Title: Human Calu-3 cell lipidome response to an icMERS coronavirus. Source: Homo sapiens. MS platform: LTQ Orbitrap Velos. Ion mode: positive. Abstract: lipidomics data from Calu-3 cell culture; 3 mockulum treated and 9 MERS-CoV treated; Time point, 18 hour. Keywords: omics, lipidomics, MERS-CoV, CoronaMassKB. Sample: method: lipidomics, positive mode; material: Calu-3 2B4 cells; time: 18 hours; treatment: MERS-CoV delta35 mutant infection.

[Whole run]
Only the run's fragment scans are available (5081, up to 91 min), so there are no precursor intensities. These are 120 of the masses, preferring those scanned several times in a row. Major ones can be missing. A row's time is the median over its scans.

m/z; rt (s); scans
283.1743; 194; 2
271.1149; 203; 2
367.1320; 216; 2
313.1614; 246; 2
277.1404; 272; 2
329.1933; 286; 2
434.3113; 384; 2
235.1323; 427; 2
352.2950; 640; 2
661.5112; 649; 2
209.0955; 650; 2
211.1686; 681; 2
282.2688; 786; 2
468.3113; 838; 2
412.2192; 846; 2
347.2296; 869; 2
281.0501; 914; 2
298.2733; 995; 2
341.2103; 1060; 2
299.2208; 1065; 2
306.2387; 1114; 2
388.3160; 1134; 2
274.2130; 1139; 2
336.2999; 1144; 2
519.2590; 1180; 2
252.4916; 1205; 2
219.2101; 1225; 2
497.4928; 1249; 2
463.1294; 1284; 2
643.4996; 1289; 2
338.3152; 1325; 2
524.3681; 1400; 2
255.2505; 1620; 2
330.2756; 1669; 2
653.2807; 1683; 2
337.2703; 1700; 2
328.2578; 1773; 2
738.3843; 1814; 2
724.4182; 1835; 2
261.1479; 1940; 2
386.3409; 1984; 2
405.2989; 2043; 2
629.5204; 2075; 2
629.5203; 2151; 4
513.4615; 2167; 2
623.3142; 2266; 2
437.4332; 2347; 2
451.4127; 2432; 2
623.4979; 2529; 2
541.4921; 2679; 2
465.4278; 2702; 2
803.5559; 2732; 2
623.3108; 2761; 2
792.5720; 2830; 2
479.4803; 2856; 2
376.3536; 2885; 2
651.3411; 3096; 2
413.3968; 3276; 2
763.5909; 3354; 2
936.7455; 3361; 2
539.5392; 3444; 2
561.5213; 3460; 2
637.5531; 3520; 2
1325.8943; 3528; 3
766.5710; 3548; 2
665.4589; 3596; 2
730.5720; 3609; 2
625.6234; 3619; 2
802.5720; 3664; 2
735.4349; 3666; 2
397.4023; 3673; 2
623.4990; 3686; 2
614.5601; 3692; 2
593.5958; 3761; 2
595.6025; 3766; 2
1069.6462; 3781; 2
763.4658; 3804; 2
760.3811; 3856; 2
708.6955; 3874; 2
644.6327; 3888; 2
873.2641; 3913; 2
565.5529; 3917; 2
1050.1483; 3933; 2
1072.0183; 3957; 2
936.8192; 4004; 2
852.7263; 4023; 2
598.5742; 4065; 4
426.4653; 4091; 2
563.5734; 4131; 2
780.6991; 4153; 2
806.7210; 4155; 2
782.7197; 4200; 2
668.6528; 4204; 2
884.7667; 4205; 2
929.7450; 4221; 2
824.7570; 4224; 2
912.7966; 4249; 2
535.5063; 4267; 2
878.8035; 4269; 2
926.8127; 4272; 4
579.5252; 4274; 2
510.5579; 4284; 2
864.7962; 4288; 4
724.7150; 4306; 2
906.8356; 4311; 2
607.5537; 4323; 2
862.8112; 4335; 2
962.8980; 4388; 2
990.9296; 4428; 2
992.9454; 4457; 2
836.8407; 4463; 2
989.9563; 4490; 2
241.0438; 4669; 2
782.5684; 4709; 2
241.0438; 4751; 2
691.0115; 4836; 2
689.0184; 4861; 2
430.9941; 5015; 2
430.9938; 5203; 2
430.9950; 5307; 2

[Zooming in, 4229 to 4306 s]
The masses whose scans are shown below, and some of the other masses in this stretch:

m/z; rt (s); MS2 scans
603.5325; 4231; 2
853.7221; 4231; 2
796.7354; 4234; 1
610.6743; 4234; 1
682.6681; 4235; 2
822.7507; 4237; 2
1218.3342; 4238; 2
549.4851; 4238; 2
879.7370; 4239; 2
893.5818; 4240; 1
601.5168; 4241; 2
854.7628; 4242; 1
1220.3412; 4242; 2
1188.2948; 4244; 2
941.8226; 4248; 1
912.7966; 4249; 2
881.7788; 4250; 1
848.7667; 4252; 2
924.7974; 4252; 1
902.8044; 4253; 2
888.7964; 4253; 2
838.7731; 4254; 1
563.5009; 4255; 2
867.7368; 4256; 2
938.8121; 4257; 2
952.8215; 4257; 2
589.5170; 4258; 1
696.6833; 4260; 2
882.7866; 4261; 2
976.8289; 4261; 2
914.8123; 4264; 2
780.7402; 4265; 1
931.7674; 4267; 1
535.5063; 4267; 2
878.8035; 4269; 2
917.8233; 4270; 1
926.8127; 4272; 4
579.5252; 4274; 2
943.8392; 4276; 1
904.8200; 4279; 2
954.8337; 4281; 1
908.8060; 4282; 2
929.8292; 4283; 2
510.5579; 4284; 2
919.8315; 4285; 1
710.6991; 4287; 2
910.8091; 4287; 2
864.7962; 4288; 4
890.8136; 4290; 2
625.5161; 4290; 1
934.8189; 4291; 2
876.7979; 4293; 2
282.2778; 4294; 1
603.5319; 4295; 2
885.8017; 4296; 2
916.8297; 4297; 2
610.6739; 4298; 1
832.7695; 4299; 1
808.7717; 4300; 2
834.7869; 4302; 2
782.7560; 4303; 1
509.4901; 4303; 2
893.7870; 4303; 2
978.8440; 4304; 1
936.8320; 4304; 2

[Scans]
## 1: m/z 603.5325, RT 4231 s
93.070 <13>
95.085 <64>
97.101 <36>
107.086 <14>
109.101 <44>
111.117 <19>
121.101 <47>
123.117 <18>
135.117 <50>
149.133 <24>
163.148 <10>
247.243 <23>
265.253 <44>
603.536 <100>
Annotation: Ion formula C39H71O4+; adduct and structure open. Estimated probability 1.00. Likely class: Glycerolipids.
Annotated peaks:
m/z 603.536 C39H71O4+ precursor
m/z 265.253 C18H33O+
m/z 247.243 C18H31+
m/z 163.148 C12H19+
m/z 149.133 C11H17+
m/z 135.117 C10H15+
m/z 123.117 C9H15+
m/z 121.101 C9H13+
m/z 111.117 C8H15+
m/z 109.101 C8H13+
m/z 107.086 C8H11+
m/z 97.101 C7H13+
m/z 95.085 C7H11+
m/z 93.070 C7H9+

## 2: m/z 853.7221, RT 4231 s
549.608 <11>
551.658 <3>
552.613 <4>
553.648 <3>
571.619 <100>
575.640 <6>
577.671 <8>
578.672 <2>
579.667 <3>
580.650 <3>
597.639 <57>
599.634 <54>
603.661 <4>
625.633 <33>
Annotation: Ion formula C53H98NaO6+; adduct and structure open. This scan alone may not settle the call.

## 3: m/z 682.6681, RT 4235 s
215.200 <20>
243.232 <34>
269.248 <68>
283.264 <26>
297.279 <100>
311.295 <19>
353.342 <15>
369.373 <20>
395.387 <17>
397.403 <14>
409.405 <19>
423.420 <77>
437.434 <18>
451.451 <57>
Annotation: Likely formula C43H84O4 ([M+NH4]+, ion C43H88NO4+). Estimated probability 0.96.
Annotated peaks:
m/z 451.451 C30H59O2+
m/z 437.434 C29H57O2+
m/z 423.420 C28H55O2+
m/z 409.405 C27H53O2+
m/z 397.403 C26H53O2+
m/z 395.387 C26H51O2+
m/z 369.373 C24H49O2+
m/z 353.342 C23H45O2+
m/z 311.295 C20H39O2+
m/z 297.279 C19H37O2+
m/z 283.264 C18H35O2+
m/z 269.248 C17H33O2+
m/z 243.232 C15H31O2+
m/z 215.200 C13H27O2+

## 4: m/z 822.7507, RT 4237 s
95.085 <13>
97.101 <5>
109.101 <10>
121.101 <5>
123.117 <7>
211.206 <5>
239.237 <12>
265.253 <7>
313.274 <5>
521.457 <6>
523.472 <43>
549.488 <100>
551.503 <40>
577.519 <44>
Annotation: [M+NH4]+ of TG 48:1, C51H96O6 (rule-based lipid annotation).
Annotated peaks:
m/z 577.519 C37H69O4+
m/z 551.503 C35H67O4+
m/z 549.488 C35H65O4+
m/z 523.472 C33H63O4+
m/z 521.457 C33H61O4+
m/z 313.274 C19H37O3+
m/z 265.253 C18H33O+
m/z 239.237 C16H31O+
m/z 211.206 C14H27O+
m/z 123.117 C9H15+
m/z 121.101 C9H13+
m/z 109.101 C8H13+
m/z 97.101 C7H13+
m/z 95.085 C7H11+

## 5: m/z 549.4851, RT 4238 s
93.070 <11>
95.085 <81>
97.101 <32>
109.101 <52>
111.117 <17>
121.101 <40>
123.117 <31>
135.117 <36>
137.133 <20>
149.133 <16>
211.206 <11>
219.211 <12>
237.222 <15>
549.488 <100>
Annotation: Ion formula C35H65O4+; adduct and structure open. Estimated probability 0.99. Likely class: Glycerolipids.
Annotated peaks:
m/z 549.488 C35H65O4+ precursor
m/z 237.222 C16H29O+
m/z 219.211 C16H27+
m/z 211.206 C14H27O+
m/z 149.133 C11H17+
m/z 137.133 C10H17+
m/z 135.117 C10H15+
m/z 123.117 C9H15+
m/z 121.101 C9H13+
m/z 111.117 C8H15+
m/z 109.101 C8H13+
m/z 97.101 C7H13+
m/z 95.085 C7H11+
m/z 93.070 C7H9+

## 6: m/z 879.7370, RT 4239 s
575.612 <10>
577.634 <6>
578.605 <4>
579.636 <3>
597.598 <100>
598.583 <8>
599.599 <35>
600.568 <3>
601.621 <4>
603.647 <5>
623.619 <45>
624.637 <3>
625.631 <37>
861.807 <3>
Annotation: Likely formula C55H100O6 ([M+Na]+, ion C55H100NaO6+). Estimated probability 0.92. Likely class: Glycerolipids. This scan alone may not settle the call.
Annotated peaks:
m/z 625.631 C44H81O+
m/z 603.647 C42H83O+
m/z 599.599 C38H79O4+
m/z 597.598 C42H77O+
m/z 575.612 C40H79O+

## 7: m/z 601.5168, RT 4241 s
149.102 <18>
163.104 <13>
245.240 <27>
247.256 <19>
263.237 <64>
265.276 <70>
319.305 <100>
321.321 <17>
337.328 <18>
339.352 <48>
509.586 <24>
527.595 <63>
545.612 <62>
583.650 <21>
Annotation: Best ion formula, uncertain: C39H69O4+. Much of the strong signal is not assigned to this ion.

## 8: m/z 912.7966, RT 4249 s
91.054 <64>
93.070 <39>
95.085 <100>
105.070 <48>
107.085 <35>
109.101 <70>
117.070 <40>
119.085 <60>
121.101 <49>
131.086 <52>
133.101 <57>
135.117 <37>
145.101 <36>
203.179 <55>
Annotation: Likely formula C58H102O6 ([M+NH4]+, ion C58H106NO6+). Estimated probability 0.97. Likely class: Glycerolipids.
Annotated peaks:
m/z 203.179 C15H23+
m/z 145.101 C11H13+
m/z 135.117 C10H15+
m/z 133.101 C10H13+
m/z 131.086 C10H11+
m/z 121.101 C9H13+
m/z 119.085 C9H11+
m/z 117.070 C9H9+
m/z 109.101 C8H13+
m/z 107.085 C8H11+
m/z 105.070 C8H9+
m/z 95.085 C7H11+
m/z 93.070 C7H9+
m/z 91.054 C7H7+

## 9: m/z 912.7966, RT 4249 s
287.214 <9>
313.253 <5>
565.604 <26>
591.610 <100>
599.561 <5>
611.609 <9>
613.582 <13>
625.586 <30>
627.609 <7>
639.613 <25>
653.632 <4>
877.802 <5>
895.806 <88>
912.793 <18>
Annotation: Best ion formula, uncertain: C58H106NO6+. This scan alone may not settle the call.

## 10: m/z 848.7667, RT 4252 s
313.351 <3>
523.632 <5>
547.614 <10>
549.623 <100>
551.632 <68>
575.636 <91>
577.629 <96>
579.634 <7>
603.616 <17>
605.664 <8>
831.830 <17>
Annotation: Best ion formula, uncertain: C53H102NO6+. This scan alone may not settle the call. Estimated probability 0.77.
Annotated peaks:
m/z 577.629 C40H81O+

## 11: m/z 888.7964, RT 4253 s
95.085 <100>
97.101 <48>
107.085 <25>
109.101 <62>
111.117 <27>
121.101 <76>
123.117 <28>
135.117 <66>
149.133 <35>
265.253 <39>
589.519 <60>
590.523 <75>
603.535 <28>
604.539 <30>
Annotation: [M+NH4]+ of TG 53:3, C56H102O6 (rule-based lipid annotation).
Annotated peaks:
m/z 603.535 C39H71O4+
m/z 589.519 C38H69O4+
m/z 265.253 C18H33O+
m/z 149.133 C11H17+
m/z 135.117 C10H15+
m/z 123.117 C9H15+
m/z 121.101 C9H13+
m/z 111.117 C8H15+
m/z 109.101 C8H13+
m/z 107.085 C8H11+
m/z 97.101 C7H13+
m/z 95.085 C7H11+

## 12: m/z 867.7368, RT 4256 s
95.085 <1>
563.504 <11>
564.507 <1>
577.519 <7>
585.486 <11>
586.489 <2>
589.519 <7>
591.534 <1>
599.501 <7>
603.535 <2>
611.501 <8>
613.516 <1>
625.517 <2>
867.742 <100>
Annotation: Likely formula C54H100O6 ([M+Na]+, ion C54H100NaO6+). Estimated probability 0.97. Likely class: Glycerolipids.
Annotated peaks:
m/z 867.742 C54H100NaO6+ precursor
m/z 625.517 C39H70NaO4+
m/z 613.516 C38H70NaO4+
m/z 611.501 C38H68NaO4+
m/z 563.504 C36H67O4+
m/z 95.085 C7H11+

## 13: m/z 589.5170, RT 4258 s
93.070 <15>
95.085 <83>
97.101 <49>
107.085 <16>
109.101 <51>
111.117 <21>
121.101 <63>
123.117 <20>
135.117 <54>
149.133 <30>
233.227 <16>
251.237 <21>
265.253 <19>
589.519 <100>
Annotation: Ion formula C38H69O4+; adduct and structure open. Estimated probability 0.99. Likely class: Glycerolipids.
Annotated peaks:
m/z 589.519 C38H69O4+ precursor
m/z 265.253 C18H33O+
m/z 251.237 C17H31O+
m/z 233.227 C17H29+
m/z 149.133 C11H17+
m/z 135.117 C10H15+
m/z 123.117 C9H15+
m/z 121.101 C9H13+
m/z 111.117 C8H15+
m/z 109.101 C8H13+
m/z 107.085 C8H11+
m/z 97.101 C7H13+
m/z 95.085 C7H11+
m/z 93.070 C7H9+

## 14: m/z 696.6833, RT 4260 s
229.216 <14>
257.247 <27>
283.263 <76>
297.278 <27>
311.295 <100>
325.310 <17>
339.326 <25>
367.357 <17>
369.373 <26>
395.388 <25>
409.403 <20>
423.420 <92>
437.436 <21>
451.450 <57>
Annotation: Likely formula C44H86O4 ([M+NH4]+, ion C44H90NO4+). Estimated probability 0.96.
Annotated peaks:
m/z 451.450 C30H59O2+
m/z 437.436 C29H57O2+
m/z 423.420 C28H55O2+
m/z 409.403 C27H53O2+
m/z 395.388 C26H51O2+
m/z 369.373 C24H49O2+
m/z 367.357 C24H47O2+
m/z 339.326 C22H43O2+
m/z 325.310 C21H41O2+
m/z 311.295 C20H39O2+
m/z 297.278 C19H37O2+
m/z 283.263 C18H35O2+
m/z 257.247 C16H33O2+
m/z 229.216 C14H29O2+

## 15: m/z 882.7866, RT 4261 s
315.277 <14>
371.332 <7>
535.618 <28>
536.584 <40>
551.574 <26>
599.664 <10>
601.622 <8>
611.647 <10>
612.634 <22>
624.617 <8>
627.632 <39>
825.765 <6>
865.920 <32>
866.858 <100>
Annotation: Best ion formula, uncertain: C57H104NO5+.

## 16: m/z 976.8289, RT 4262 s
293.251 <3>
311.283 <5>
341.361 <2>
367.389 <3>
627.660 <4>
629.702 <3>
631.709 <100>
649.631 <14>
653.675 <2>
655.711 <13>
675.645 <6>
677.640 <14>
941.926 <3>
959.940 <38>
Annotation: Ion formula C63H110NO6+; adduct and structure open. This scan alone may not settle the call. Estimated probability 0.96.
Annotated peaks:
m/z 675.645 C48H83O+
m/z 655.711 C47H91+
m/z 649.631 C46H81O+
m/z 631.709 C45H91+

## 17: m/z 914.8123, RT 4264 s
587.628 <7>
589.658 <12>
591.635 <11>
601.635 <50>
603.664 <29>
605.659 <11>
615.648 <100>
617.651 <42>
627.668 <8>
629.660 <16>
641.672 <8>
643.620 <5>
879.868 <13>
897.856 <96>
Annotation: Best ion formula, uncertain: C58H108NO6+.

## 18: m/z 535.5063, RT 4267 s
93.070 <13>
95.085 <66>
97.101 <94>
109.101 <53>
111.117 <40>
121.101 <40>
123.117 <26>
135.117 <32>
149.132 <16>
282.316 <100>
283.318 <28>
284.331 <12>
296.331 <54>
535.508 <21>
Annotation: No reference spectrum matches. No confident formula. Fragments with one fitting formula: 149.132 C11H17+, 135.117 C10H15+, 123.117 C9H15+, 121.101 C9H13+, 111.117 C8H15+, 109.101 C8H13+, 97.101 C7H13+, 95.085 C7H11+, 93.070 C7H9+.

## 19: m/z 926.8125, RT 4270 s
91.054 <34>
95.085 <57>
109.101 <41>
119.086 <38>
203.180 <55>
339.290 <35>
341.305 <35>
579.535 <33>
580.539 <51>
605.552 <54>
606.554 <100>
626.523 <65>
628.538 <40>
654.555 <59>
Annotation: Level 3: TG 56:5 | C59H104O6 | [M+NH4]+.
Annotated peaks:
m/z 605.552 C39H73O4+
m/z 579.535 C37H71O4+
m/z 341.305 C21H41O3+
m/z 339.290 C21H39O3+
m/z 203.180 C15H23+
m/z 119.086 C9H11+
m/z 109.101 C8H13+
m/z 95.085 C7H11+
m/z 91.054 C7H7+

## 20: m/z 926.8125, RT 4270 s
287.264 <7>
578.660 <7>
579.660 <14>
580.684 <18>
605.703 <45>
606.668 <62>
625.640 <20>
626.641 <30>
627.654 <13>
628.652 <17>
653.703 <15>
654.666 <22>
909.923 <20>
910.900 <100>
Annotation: Best ion formula, uncertain: C59H108NO6+.

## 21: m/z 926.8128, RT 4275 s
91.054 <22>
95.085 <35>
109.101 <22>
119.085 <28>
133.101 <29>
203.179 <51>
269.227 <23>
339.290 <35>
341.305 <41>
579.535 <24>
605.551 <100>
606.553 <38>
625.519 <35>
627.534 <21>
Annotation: Lipid: TG 56:5 (C59H104O6, [M+NH4]+).
Annotated peaks:
m/z 627.534 C41H71O4+
m/z 625.519 C41H69O4+
m/z 605.551 C39H73O4+
m/z 579.535 C37H71O4+
m/z 341.305 C21H41O3+
m/z 339.290 C21H39O3+
m/z 269.227 C20H29+
m/z 203.179 C15H23+
m/z 133.101 C10H13+
m/z 119.085 C9H11+
m/z 109.101 C8H13+
m/z 95.085 C7H11+
m/z 91.054 C7H7+

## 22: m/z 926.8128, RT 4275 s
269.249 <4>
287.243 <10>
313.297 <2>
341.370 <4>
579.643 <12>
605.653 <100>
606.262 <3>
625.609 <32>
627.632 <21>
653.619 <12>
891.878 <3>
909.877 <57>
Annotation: Ion formula C59H108NO6+; adduct and structure open. This scan alone may not settle the call.

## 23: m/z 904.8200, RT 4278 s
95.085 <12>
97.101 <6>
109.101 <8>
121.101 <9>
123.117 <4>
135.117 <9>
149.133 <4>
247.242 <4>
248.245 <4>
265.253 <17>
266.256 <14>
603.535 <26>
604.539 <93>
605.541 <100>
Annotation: Best ion formula, uncertain: C57H108NO6+. What was isolated is the M+2 isotope of that ion.

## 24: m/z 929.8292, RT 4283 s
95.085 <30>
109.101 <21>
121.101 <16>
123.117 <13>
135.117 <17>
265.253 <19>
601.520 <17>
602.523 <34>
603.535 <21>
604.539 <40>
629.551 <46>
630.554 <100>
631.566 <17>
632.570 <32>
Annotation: Best ion formula, uncertain: C59H110NO6+. What was isolated is the M+1 isotope of that ion. Estimated probability 0.77.

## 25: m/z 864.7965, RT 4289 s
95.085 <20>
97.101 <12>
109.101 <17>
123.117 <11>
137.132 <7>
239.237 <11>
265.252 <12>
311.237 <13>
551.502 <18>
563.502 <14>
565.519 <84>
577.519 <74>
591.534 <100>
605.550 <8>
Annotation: Lipid: TG 51:1 (C54H102O6, [M+NH4]+).
Annotated peaks:
m/z 605.550 C39H73O4+
m/z 591.534 C38H71O4+
m/z 577.519 C37H69O4+
m/z 565.519 C36H69O4+
m/z 563.502 C36H67O4+
m/z 551.502 C35H67O4+
m/z 311.237 C22H31O+
m/z 265.252 C18H33O+
m/z 239.237 C16H31O+
m/z 137.132 C10H17+
m/z 123.117 C9H15+
m/z 109.101 C8H13+
m/z 97.101 C7H13+
m/z 95.085 C7H11+

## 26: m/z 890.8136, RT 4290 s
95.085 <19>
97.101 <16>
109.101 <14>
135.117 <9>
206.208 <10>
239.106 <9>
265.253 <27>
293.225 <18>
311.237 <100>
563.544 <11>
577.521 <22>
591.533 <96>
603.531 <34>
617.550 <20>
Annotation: triacylglycerol; TG 53:2; C56H104O6; [M+NH4]+.
Annotated peaks:
m/z 617.550 C40H73O4+
m/z 591.533 C38H71O4+
m/z 577.521 C37H69O4+
m/z 311.237 C22H31O+
m/z 265.253 C18H33O+
m/z 239.106 C16H15O2+
m/z 135.117 C10H15+
m/z 109.101 C8H13+
m/z 97.101 C7H13+
m/z 95.085 C7H11+

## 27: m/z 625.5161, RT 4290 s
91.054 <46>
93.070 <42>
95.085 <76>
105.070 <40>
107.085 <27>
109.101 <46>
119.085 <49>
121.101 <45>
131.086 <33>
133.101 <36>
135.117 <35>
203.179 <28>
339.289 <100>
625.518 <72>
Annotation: Likely formula C41H70O5 ([M+H-H2O]+, ion C41H69O4+). Estimated probability 0.98. Likely class: Glycerolipids.
Annotated peaks:
m/z 625.518 C41H69O4+ precursor
m/z 339.289 C21H39O3+
m/z 203.179 C15H23+
m/z 135.117 C10H15+
m/z 133.101 C10H13+
m/z 131.086 C10H11+
m/z 121.101 C9H13+
m/z 119.085 C9H11+
m/z 109.101 C8H13+
m/z 107.085 C8H11+
m/z 105.070 C8H9+
m/z 95.085 C7H11+
m/z 93.070 C7H9+
m/z 91.054 C7H7+

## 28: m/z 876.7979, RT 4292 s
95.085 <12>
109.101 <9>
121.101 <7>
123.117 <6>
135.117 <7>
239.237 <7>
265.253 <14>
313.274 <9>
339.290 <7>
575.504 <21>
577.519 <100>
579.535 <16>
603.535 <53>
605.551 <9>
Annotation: Level 3: TG 52:2 | C55H102O6 | [M+NH4]+.
Annotated peaks:
m/z 605.551 C39H73O4+
m/z 603.535 C39H71O4+
m/z 579.535 C37H71O4+
m/z 577.519 C37H69O4+
m/z 575.504 C37H67O4+
m/z 339.290 C21H39O3+
m/z 313.274 C19H37O3+
m/z 265.253 C18H33O+
m/z 239.237 C16H31O+
m/z 135.117 C10H15+
m/z 123.117 C9H15+
m/z 121.101 C9H13+
m/z 109.101 C8H13+
m/z 95.085 C7H11+

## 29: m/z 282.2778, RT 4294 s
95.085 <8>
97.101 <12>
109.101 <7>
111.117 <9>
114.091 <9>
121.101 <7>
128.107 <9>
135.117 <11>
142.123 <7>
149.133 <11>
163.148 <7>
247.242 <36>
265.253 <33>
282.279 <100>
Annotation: [M+H]+ of FA 18:1 amide, C18H35NO; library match, given at the level the spectrum supports. Belongs to fatty acid amide.
Annotated peaks:
m/z 282.279 C18H36NO+ precursor
m/z 265.253 C18H33O+ (loss of NH3)
m/z 247.242 C18H31+ (loss of H2O + NH3)
m/z 149.133 C11H17+
m/z 142.123 C8H16NO+
m/z 135.117 C10H15+
m/z 128.107 C7H14NO+
m/z 121.101 C9H13+
m/z 114.091 C6H12NO+
m/z 111.117 C8H15+
m/z 109.101 C8H13+
m/z 97.101 C7H13+
m/z 95.085 C7H11+

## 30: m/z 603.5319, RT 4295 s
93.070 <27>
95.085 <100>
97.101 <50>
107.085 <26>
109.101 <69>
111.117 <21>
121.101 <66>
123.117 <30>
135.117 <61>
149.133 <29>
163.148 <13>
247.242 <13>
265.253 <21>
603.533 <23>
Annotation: Ion formula C39H71O4+; adduct and structure open. Estimated probability 1.00. Likely class: Glycerolipids.
Annotated peaks:
m/z 603.533 C39H71O4+ precursor
m/z 265.253 C18H33O+
m/z 247.242 C18H31+
m/z 163.148 C12H19+
m/z 149.133 C11H17+
m/z 135.117 C10H15+
m/z 123.117 C9H15+
m/z 121.101 C9H13+
m/z 111.117 C8H15+
m/z 109.101 C8H13+
m/z 107.085 C8H11+
m/z 97.101 C7H13+
m/z 95.085 C7H11+
m/z 93.070 C7H9+

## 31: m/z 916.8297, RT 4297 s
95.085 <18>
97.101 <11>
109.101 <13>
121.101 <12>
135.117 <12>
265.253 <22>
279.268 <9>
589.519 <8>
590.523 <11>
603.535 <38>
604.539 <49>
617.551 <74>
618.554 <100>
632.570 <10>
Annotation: triacylglycerol; TG 55:3; C58H106O6; [M+NH4]+. Only the total of carbons and double bonds is known.
Annotated peaks:
m/z 617.551 C40H73O4+
m/z 603.535 C39H71O4+
m/z 589.519 C38H69O4+
m/z 279.268 C19H35O+
m/z 265.253 C18H33O+
m/z 135.117 C10H15+
m/z 121.101 C9H13+
m/z 109.101 C8H13+
m/z 97.101 C7H13+
m/z 95.085 C7H11+

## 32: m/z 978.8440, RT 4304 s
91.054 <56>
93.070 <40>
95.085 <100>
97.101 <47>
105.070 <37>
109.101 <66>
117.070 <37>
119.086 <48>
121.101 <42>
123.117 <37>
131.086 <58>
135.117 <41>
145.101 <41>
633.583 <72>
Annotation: Likely formula C63H108O6 ([M+NH4]+, ion C63H112NO6+). Estimated probability 0.97. Likely class: Glycerolipids.
Annotated peaks:
m/z 633.583 C41H77O4+
m/z 145.101 C11H13+
m/z 135.117 C10H15+
m/z 131.086 C10H11+
m/z 123.117 C9H15+
m/z 121.101 C9H13+
m/z 119.086 C9H11+
m/z 117.070 C9H9+
m/z 109.101 C8H13+
m/z 105.070 C8H9+
m/z 97.101 C7H13+
m/z 95.085 C7H11+
m/z 93.070 C7H9+
m/z 91.054 C7H7+

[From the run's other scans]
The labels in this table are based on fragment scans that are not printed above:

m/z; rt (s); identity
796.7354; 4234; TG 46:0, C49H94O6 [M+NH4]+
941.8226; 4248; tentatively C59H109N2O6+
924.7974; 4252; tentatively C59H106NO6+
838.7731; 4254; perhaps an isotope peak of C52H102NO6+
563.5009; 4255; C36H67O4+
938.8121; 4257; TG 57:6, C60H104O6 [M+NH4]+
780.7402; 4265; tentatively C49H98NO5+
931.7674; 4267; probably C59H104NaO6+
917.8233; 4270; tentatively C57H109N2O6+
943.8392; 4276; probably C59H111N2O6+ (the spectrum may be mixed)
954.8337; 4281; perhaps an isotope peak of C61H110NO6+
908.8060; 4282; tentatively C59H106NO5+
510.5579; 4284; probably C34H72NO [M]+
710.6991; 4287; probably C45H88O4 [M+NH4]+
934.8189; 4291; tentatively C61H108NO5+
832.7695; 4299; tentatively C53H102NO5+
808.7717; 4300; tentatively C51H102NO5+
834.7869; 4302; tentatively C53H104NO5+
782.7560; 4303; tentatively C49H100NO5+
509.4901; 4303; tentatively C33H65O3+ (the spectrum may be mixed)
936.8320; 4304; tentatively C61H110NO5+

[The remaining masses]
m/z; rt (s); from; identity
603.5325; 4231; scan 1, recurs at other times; C39H71O4+ (perhaps background, or a peak's tail)
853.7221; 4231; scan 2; probably C53H98NaO6+
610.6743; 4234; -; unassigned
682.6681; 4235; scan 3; probably C43H84O4 [M+NH4]+
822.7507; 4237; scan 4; TG 48:1, C51H96O6 [M+NH4]+
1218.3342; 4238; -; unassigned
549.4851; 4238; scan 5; C35H65O4+
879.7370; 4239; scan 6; probably C55H100O6 [M+Na]+
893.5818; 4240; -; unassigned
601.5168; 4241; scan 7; tentatively C39H69O4+ (the spectrum may be mixed)
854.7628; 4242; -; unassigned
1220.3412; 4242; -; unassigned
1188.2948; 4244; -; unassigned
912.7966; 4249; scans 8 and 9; probably C58H102O6 [M+NH4]+
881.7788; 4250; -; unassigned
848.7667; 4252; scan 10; tentatively C53H102NO6+
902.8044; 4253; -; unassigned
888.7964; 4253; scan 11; TG 53:3, C56H102O6 [M+NH4]+
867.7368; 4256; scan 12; probably C54H100O6 [M+Na]+
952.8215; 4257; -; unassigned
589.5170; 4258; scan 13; C38H69O4+
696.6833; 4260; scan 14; probably C44H86O4 [M+NH4]+
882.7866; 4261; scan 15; tentatively C57H104NO5+
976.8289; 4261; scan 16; probably C63H110NO6+
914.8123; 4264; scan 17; tentatively C58H108NO6+
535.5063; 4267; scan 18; unassigned
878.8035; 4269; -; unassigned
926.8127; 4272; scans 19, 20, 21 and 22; TG 56:5, C59H104O6 [M+NH4]+
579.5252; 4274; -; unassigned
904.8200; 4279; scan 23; perhaps an isotope peak of C57H108NO6+
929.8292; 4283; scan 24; perhaps an isotope peak of C59H110NO6+
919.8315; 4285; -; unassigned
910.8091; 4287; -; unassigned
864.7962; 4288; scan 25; TG 51:1, C54H102O6 [M+NH4]+
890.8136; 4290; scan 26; TG 53:2, C56H104O6 [M+NH4]+
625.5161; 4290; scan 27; probably C41H70O5 [M+H-H2O]+
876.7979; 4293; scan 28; TG 52:2, C55H102O6 [M+NH4]+
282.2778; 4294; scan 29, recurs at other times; putatively FA 18:1 amide, C18H35NO [M+H]+, usually a lab contaminant (perhaps background, or a peak's tail)
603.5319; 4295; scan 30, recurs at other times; C39H71O4+ (perhaps background, or a peak's tail)
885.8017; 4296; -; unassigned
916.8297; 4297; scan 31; TG 55:3, C58H106O6 [M+NH4]+
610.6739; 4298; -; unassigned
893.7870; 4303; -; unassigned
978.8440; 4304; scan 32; probably C63H108O6 [M+NH4]+